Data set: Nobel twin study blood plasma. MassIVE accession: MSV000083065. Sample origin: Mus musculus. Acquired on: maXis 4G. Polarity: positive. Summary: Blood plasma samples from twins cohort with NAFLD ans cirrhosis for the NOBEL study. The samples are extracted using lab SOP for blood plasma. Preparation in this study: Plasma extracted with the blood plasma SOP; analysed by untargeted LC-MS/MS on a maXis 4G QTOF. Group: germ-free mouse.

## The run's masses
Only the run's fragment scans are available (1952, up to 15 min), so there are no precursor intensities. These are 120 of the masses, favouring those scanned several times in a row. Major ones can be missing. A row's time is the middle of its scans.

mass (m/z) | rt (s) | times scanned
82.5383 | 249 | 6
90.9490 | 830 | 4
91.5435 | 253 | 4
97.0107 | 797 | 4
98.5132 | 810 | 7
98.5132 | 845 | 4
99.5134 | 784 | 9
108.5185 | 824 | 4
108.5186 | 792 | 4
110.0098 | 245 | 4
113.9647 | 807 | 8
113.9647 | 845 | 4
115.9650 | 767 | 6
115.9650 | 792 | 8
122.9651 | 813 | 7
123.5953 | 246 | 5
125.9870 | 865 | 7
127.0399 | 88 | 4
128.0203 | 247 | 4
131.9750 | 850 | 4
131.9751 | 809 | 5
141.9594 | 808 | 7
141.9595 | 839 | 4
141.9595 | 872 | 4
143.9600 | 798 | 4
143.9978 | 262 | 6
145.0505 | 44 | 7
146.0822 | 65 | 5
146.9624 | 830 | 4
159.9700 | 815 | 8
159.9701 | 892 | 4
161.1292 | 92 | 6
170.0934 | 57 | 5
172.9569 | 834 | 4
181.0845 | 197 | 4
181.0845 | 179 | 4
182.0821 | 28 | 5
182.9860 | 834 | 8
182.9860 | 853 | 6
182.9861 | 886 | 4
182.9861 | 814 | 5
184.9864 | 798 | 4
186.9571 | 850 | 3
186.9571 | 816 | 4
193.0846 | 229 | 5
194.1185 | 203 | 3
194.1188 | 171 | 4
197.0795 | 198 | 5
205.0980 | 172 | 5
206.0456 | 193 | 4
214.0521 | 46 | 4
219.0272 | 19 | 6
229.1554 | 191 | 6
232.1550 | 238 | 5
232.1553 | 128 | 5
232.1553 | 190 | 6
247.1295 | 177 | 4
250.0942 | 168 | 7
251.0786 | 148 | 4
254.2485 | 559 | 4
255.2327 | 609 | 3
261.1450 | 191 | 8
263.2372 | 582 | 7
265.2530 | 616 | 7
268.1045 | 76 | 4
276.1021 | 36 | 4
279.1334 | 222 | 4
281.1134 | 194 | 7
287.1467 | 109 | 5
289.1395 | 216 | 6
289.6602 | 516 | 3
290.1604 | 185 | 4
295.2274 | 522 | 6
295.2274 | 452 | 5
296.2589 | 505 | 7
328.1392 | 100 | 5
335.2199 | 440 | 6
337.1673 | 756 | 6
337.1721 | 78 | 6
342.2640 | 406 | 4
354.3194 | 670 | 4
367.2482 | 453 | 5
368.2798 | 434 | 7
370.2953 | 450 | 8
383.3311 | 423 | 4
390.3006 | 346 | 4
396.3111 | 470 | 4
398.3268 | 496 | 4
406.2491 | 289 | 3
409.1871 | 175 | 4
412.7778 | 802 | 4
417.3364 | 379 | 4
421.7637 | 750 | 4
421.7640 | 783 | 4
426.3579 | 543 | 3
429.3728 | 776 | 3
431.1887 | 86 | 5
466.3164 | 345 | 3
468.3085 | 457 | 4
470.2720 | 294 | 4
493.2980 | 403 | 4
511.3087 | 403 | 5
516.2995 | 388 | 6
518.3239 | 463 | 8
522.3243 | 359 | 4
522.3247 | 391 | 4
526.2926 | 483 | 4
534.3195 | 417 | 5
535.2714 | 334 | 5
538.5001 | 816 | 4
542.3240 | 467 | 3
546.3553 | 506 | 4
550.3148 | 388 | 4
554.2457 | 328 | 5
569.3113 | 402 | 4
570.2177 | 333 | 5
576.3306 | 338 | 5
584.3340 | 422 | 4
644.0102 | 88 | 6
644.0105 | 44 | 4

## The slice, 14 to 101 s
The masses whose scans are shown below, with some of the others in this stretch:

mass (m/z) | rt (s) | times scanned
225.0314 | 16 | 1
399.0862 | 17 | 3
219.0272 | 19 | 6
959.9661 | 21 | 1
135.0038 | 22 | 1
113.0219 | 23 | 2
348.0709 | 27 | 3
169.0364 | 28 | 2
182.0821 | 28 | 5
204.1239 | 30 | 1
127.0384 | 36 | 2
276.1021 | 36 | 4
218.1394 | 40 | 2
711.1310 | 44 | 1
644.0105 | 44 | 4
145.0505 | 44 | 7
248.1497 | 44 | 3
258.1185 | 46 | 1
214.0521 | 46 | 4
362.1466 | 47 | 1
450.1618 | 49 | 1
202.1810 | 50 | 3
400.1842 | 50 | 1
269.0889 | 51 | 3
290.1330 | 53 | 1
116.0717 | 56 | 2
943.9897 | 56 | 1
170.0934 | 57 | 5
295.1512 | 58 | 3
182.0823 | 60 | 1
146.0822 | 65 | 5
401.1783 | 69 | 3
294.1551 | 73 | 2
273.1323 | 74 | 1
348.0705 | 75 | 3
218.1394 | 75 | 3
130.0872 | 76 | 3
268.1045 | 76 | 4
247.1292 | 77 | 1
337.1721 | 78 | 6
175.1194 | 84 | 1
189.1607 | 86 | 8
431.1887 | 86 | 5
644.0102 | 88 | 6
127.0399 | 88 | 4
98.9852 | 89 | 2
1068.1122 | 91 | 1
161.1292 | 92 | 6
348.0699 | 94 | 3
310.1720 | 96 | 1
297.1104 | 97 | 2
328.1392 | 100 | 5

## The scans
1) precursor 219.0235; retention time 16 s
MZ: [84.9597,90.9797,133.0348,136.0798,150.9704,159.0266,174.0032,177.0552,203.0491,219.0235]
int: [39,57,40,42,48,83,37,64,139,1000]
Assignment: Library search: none. No confident formula. Losses from the precursor: CH3NO to 174.0032.

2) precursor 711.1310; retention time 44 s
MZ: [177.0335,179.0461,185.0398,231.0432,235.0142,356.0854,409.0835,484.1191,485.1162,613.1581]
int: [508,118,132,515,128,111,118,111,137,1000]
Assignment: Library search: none. No confident formula. Losses from the precursor: H3PO4 to 613.1581.

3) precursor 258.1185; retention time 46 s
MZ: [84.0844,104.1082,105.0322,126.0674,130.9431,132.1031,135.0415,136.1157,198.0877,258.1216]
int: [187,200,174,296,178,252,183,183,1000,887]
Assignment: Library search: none. No confident formula. Low-mass fragments fit 132.1031 C6H14NO2+, 104.1082 C5H14NO+. Often a marker: 104.1082 (choline); isomers are possible.

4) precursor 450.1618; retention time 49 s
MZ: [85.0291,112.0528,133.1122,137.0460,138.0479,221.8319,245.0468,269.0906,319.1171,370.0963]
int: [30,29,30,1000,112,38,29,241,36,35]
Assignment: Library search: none. No confident formula.

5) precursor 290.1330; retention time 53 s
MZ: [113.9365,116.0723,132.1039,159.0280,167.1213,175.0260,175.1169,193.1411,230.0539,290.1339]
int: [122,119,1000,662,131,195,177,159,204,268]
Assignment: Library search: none. No confident formula.

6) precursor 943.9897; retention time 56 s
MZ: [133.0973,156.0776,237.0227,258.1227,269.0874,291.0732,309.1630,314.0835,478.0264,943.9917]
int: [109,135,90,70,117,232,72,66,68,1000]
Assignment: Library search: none. No confident formula. Low-mass fragments fit 156.0776 C6H10N3O2+, 133.0973 C5H13N2O2+.

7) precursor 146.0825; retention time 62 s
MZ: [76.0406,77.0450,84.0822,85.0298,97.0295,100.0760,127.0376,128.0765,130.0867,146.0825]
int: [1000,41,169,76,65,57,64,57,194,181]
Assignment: Ion C6H12NO3+, likely [M+H]+ of C6H11NO3; structure open. Estimated probability 0.83.
Possible structures for C6H11NO3 [M+H]+ (probability): N-Isobutyrylglycine, CC(C)C(=O)NCC(=O)O, p=0.21; N-butyrylglycine, CCCC(=O)NCC(=O)O, p=0.05; something else, p=0.74
Fragment ions: 146.0825 = precursor; 100.0760 = C5H10NO+ (CH2O2 lost); 97.0295 = C5H5O2+; 85.0298 = C4H5O2+ (C2H7NO lost); 84.0822 = C5H10N+ (CH2O3 lost); 76.0406 = C2H6NO2+ (C4H6O lost)

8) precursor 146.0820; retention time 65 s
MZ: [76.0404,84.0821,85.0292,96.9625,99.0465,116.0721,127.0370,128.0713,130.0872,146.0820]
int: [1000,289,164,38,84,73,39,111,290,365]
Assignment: Ion C6H12NO3+, likely [M+H]+ of C6H11NO3; structure open. Estimated probability 0.83.
Possible structures for C6H11NO3 [M+H]+ (probability): N-Isobutyrylglycine, CC(C)C(=O)NCC(=O)O, p=0.21; N-butyrylglycine, CCCC(=O)NCC(=O)O, p=0.05; something else, p=0.74
Fragment ions: 146.0820 = precursor; 128.0713 = C6H10NO2+ (H2O lost); 116.0721 = C5H10NO2+ (CH2O lost); 85.0292 = C4H5O2+ (C2H7NO lost); 84.0821 = C5H10N+ (CH2O3 lost); 76.0404 = C2H6NO2+ (C4H6O lost)

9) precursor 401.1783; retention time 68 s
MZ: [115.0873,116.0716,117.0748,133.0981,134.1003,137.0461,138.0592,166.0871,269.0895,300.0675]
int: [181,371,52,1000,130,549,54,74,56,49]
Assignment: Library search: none. No confident formula. Low-mass fragments fit 133.0981 C5H13N2O2+, 116.0716 C5H10NO2+, 115.0873 C5H11N2O+.

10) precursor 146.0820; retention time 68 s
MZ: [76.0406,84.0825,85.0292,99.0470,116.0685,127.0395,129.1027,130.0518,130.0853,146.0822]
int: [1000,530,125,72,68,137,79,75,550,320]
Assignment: Tentative composition C6H12NO3+. A better scan would help confirm this.

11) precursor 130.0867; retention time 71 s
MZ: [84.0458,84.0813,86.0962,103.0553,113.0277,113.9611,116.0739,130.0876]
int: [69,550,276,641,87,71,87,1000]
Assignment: Ion C6H12NO2+, likely [M+H]+ of C6H11NO2; structure open. Estimated probability 0.70.
Possible structures for C6H11NO2 [M+H]+ (probability): cycloleucine, NC1(C(=O)O)CCCC1, p=0.24; something else, p=0.76
Fragment ions: 130.0876 = precursor; 86.0962 = C5H12N+ (CO2 lost); 84.0813 = C5H10N+ (CH2O2 lost); 84.0458 = C4H6NO+ (C2H6O lost)

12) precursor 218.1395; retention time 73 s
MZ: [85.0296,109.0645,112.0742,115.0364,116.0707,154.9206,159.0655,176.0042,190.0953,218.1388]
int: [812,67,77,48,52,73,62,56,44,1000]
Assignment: Tentative composition C10H20NO4+. Estimated probability 0.62.
Fragment ions: 218.1388 = precursor; 159.0655 = C7H11O4+ (C3H9N lost); 116.0707 = C5H10NO2+ (C5H10O2 lost); 85.0296 = C4H5O2+ (C6H15NO2 lost)

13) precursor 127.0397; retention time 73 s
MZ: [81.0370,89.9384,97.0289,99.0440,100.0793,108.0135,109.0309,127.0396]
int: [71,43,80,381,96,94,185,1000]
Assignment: Tentative composition C6H7O3+. May be an in-source fragment.

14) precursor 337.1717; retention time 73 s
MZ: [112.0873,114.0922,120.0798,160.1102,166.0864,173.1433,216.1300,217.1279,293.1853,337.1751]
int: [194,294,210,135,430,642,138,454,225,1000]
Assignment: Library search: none. No confident formula. Low-mass fragments fit 114.0922 C6H12NO+, 112.0873 C5H10N3+.

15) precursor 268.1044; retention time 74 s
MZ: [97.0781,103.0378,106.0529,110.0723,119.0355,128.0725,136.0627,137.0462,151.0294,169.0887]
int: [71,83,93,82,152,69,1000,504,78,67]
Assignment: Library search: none. No confident formula. Losses from the precursor: C5H8O4 to 136.0627.

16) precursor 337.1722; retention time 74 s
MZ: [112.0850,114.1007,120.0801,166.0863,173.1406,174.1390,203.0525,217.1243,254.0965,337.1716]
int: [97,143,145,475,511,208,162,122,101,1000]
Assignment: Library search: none. No confident formula. Low-mass fragments fit 173.1406 C7H17N4O+.

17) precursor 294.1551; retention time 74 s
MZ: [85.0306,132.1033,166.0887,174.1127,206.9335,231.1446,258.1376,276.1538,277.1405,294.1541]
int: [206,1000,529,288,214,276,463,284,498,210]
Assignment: Ion formula C12H24NO7+; adduct and structure open. A better scan would help confirm this. Some main peaks are unassigned, so the spectrum may be mixed.

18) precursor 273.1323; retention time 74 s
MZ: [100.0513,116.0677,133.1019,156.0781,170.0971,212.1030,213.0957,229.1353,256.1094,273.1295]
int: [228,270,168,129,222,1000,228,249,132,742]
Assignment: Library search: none. No confident formula. Low-mass fragments fit 133.1019 C10H13+, 100.0513 C3H6N3O+.

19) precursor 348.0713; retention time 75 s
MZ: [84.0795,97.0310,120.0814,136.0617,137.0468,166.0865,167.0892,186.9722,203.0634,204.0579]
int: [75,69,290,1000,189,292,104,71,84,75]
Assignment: Likely 3'-AMP, Nc1ncnc2c1ncn2C1OC(CO)C(OP(=O)(O)O)C1O or a close isomer (C10H14N5O7P, [M+H]+). Estimated probability 0.70.
Fragment ions: 137.0468 = C5H5N4O+; 136.0617 = C4H10NO4+; 120.0814 = C8H10N+

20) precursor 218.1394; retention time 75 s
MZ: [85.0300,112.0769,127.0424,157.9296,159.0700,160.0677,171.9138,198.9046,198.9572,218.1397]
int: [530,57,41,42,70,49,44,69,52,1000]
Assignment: Ion formula C10H20NO4+; adduct and structure open.

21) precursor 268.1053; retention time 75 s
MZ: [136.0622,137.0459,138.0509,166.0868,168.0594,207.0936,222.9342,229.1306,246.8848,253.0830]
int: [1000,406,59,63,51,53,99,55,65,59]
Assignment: Tentative composition C10H14N5O4+. Estimated probability 0.66. Class: Purine nucleosides.
Possible structures for C10H13N5O4 [M+H]+ (probability): Adenosine, Nc1ncnc2c1ncn2C1OC(CO)C(O)C1O, p=0.22; something else, p=0.78
Fragment ions: 137.0459 = C5H5N4O+ (C5H9NO3 lost); 136.0622 = C5H6N5+ (C5H8O4 lost)

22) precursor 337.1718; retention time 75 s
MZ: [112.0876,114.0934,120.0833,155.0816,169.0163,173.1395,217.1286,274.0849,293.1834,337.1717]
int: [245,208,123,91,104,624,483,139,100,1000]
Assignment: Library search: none. No confident formula. Losses from the precursor: CO2 to 293.1834. Low-mass fragments fit 112.0876 C5H10N3+.

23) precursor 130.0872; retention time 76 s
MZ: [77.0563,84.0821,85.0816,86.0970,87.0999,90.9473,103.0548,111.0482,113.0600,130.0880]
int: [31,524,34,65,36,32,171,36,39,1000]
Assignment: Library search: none. No confident formula. Losses from the precursor: CO2 to 86.0970, CH2O2 to 84.0821. Low-mass fragments fit 86.0970 C5H12N+, 84.0821 C5H10N+. Often a marker: 84.0821 (lysine or pipecolate immonium); isomers are possible.

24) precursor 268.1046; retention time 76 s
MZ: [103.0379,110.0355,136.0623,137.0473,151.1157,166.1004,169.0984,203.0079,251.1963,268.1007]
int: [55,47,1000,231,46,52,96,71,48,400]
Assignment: Tentatively Adenosine, Nc1ncnc2c1ncn2C1OC(CO)C(O)C1O or a related isomer (C10H13N5O4, [M+H]+). Estimated probability 0.55. Class: Purine nucleosides.
Possible structures for C10H13N5O4 [M+H]+ (probability): Adenosine, Nc1ncnc2c1ncn2C1OC(CO)C(O)C1O, p=0.21; 2-(hydroxymethyl)-5-(2-imino-1H-purin-9-yl)oxolane-3,4-diol, N=c1nc2c(c[nH]1)ncn2C1OC(CO)C(O)C1O, p=0.04; 2-(6-aminopurin-9-yl)-2-(hydroxymethyl)oxolane-3,4-diol, Nc1ncnc2c1ncn2C1(CO)OCC(O)C1O, p=0.03; 2-(6-aminopurin-9-yl)oxane-3,4,5-triol, Nc1ncnc2c1ncn2C1OCC(O)C(O)C1O, p=0.03; something else, p=0.69
Fragment ions: 169.0984 = C8H13N2O2+ (C2HN3O2 lost); 137.0473 = C5H5N4O+ (C5H9NO3 lost); 136.0623 = C5H6N5+ (C5H8O4 lost); 110.0355 = C4H4N3O+ (C6H10N2O3 lost)

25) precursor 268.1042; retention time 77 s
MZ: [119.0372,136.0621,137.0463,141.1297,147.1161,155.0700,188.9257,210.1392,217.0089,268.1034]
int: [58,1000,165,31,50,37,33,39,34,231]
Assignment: Tentatively Adenosine, Nc1ncnc2c1ncn2C1OC(CO)C(O)C1O or a related isomer (C10H13N5O4, [M+H]+). A better scan would help confirm this. Estimated probability 0.51.
Possible structures for C10H13N5O4 [M+H]+ (probability): Adenosine, Nc1ncnc2c1ncn2C1OC(CO)C(O)C1O, p=0.17; 2-(hydroxymethyl)-5-(2-imino-1H-purin-9-yl)oxolane-3,4-diol, N=c1nc2c(c[nH]1)ncn2C1OC(CO)C(O)C1O, p=0.03; 2-(6-aminopurin-9-yl)-2-(hydroxymethyl)oxolane-3,4-diol, Nc1ncnc2c1ncn2C1(CO)OCC(O)C1O, p=0.03; something else, p=0.77
Fragment ions: 268.1034 = precursor; 137.0463 = C5H5N4O+ (C5H9NO3 lost); 136.0621 = C5H6N5+ (C5H8O4 lost)

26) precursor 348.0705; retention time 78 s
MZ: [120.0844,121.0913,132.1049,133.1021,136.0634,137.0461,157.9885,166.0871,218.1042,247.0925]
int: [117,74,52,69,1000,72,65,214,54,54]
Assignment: Ion C10H15N5O7P+, likely [M+H]+ of C10H14N5O7P; structure open. Estimated probability 0.82.
Possible structures for C10H14N5O7P [M+H]+ (probability): 2'-Adenylic acid, Nc1ncnc2c1ncn2C1OC(CO)C(O)C1OP(=O)(O)O, p=0.09; 3'-AMP, Nc1ncnc2c1ncn2C1OC(CO)C(OP(=O)(O)O)C1O, p=0.04; adenosine 5'-monophosphate, Nc1ncnc2c1ncn2C1OC(COP(=O)(O)O)C(O)C1O, p=0.03; something else, p=0.84

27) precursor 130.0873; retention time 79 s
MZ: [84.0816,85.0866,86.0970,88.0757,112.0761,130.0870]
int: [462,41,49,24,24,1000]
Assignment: Ion C6H12NO2+, likely [M+H]+ of C6H11NO2; structure open. Estimated probability 0.93. Class: Carboxylic acids and derivatives.
Possible structures for C6H11NO2 [M+H]+ (probability): Pipecolic acid, O=C(O)C1CCCCN1, p=0.19; N-Methyl-L-proline, CN1CCCC1C(=O)O, p=0.05; cycloleucine, NC1(C(=O)O)CCCC1, p=0.03; something else, p=0.73
Fragment ions: 130.0870 = precursor; 112.0761 = C6H10NO+ (H2O lost); 88.0757 = C4H10NO+ (C2H2O lost); 86.0970 = C5H12N+ (CO2 lost); 84.0816 = C5H10N+ (CH2O2 lost)

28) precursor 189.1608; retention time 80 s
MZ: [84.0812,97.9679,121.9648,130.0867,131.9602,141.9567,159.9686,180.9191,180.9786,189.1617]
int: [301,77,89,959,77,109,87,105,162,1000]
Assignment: Tentative composition C9H21N2O2+. A better scan would help confirm this. Estimated probability 0.89.
Fragment ions: 189.1617 = precursor; 130.0867 = C6H12NO2+ (C3H9N lost); 84.0812 = C5H10N+ (C4H11NO2 lost)

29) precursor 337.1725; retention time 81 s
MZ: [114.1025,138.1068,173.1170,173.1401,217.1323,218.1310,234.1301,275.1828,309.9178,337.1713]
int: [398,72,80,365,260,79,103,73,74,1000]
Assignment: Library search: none. No confident formula. Low-mass fragments fit 173.1401 C7H17N4O+, 114.1025 C5H12N3+.

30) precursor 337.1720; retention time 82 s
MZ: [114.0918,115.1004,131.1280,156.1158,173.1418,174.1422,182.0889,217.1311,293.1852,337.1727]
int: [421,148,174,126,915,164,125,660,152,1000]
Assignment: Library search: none. No confident formula. Losses from the precursor: CO2 to 293.1852.

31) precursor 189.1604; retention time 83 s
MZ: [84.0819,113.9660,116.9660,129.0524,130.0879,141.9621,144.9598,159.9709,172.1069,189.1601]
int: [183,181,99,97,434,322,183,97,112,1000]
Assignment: Tentative composition C9H21N2O2+.

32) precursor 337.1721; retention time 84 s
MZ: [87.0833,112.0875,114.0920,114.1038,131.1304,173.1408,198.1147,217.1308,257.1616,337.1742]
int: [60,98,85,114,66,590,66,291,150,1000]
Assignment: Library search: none. Ranked ion formulas (unconfirmed): C12H25N4O7+, score 0.11. Low-mass fragments fit 173.1408 C7H17N4O+, 131.1304 C5H15N4+, 112.0875 C5H10N3+.

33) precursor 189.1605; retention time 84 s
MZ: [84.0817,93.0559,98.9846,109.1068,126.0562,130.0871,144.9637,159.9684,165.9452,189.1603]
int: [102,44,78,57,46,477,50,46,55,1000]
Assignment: Ion formula C9H21N2O2+; adduct and structure open. Estimated probability 0.92. Class: Carboxylic acids and derivatives.
Fragment ions: 189.1603 = precursor; 130.0871 = C6H12NO2+ (C3H9N lost); 84.0817 = C5H10N+ (C4H11NO2 lost)

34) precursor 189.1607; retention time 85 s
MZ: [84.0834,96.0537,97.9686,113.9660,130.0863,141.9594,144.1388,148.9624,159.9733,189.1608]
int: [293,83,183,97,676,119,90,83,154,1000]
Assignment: Ion formula C9H21N2O2+; adduct and structure open. A better scan would help confirm this.

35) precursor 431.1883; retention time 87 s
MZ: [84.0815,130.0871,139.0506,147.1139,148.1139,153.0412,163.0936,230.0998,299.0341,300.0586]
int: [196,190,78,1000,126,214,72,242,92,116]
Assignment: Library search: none. No confident formula. Low-mass fragments fit 148.1139 C10H14N+, 147.1139 C6H15N2O2+, 139.0506 C6H7N2O2+, 130.0871 C6H12NO2+, 84.0815 C5H10N+. Often a marker: 84.0815 (lysine or pipecolate immonium); isomers are possible.

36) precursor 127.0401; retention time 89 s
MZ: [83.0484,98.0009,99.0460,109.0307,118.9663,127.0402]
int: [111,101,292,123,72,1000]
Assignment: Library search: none. No confident formula. Losses from the precursor: H2O to 109.0307, CO to 99.0460.

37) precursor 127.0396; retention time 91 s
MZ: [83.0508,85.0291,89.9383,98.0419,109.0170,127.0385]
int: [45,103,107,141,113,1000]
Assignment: Tentative composition C6H7O3+. May be an in-source fragment.

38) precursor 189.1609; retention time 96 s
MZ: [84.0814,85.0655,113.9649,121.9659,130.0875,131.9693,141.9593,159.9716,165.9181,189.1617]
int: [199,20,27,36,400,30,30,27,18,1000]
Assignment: Tentative composition C9H21N2O2+. A better scan would help confirm this. Estimated probability 0.89.
Fragment ions: 189.1617 = precursor; 130.0875 = C6H12NO2+ (C3H9N lost); 85.0655 = C5H9O+ (C4H12N2O lost); 84.0814 = C5H10N+ (C4H11NO2 lost)

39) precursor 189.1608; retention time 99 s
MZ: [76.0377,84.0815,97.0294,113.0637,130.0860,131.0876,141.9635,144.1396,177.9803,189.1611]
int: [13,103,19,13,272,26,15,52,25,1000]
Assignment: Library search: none. No confident formula. Losses from the precursor: CH3NO to 144.1396. Low-mass fragments fit 144.1396 C8H18NO+, 84.0815 C5H10N+. Often a marker: 84.0815 (lysine or pipecolate immonium); isomers are possible.

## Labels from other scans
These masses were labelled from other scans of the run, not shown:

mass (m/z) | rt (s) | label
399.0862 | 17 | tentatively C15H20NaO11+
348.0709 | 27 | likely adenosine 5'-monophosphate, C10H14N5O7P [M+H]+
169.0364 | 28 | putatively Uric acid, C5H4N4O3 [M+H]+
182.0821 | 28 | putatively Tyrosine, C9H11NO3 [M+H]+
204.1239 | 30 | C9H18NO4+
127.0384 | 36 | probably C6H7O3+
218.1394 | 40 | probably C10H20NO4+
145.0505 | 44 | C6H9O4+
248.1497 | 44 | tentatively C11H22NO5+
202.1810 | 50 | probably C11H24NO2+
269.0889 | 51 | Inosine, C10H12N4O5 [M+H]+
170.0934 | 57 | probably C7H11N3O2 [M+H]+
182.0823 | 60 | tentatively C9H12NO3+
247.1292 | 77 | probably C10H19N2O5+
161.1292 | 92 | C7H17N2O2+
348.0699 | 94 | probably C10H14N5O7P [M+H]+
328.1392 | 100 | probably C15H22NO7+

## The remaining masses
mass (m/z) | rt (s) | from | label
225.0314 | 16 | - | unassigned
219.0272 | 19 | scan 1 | unassigned
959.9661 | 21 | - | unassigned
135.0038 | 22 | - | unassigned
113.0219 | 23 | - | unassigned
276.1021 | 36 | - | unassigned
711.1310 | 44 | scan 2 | unassigned
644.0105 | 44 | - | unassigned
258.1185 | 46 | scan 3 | unassigned
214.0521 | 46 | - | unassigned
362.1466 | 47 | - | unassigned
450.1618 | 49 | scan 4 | unassigned
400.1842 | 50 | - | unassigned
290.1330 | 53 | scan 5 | unassigned
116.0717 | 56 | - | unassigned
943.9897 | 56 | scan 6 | unassigned
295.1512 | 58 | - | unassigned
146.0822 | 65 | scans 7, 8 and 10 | probably C6H11NO3 [M+H]+
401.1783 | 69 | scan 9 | unassigned
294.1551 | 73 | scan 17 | probably C12H24NO7+ (the spectrum may be mixed)
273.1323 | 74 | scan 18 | unassigned
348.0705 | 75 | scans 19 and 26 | likely 3'-AMP or an isomer, C10H14N5O7P [M+H]+
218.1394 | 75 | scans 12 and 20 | tentatively C10H20NO4+
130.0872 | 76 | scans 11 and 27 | probably C6H11NO2 [M+H]+
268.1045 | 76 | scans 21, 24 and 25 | tentatively Adenosine or an isomer, C10H13N5O4 [M+H]+
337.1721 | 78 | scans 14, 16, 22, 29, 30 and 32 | unassigned
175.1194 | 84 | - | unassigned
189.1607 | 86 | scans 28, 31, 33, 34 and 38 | tentatively C9H21N2O2+
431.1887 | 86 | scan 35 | unassigned
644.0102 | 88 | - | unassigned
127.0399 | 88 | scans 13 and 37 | tentatively C6H7O3+
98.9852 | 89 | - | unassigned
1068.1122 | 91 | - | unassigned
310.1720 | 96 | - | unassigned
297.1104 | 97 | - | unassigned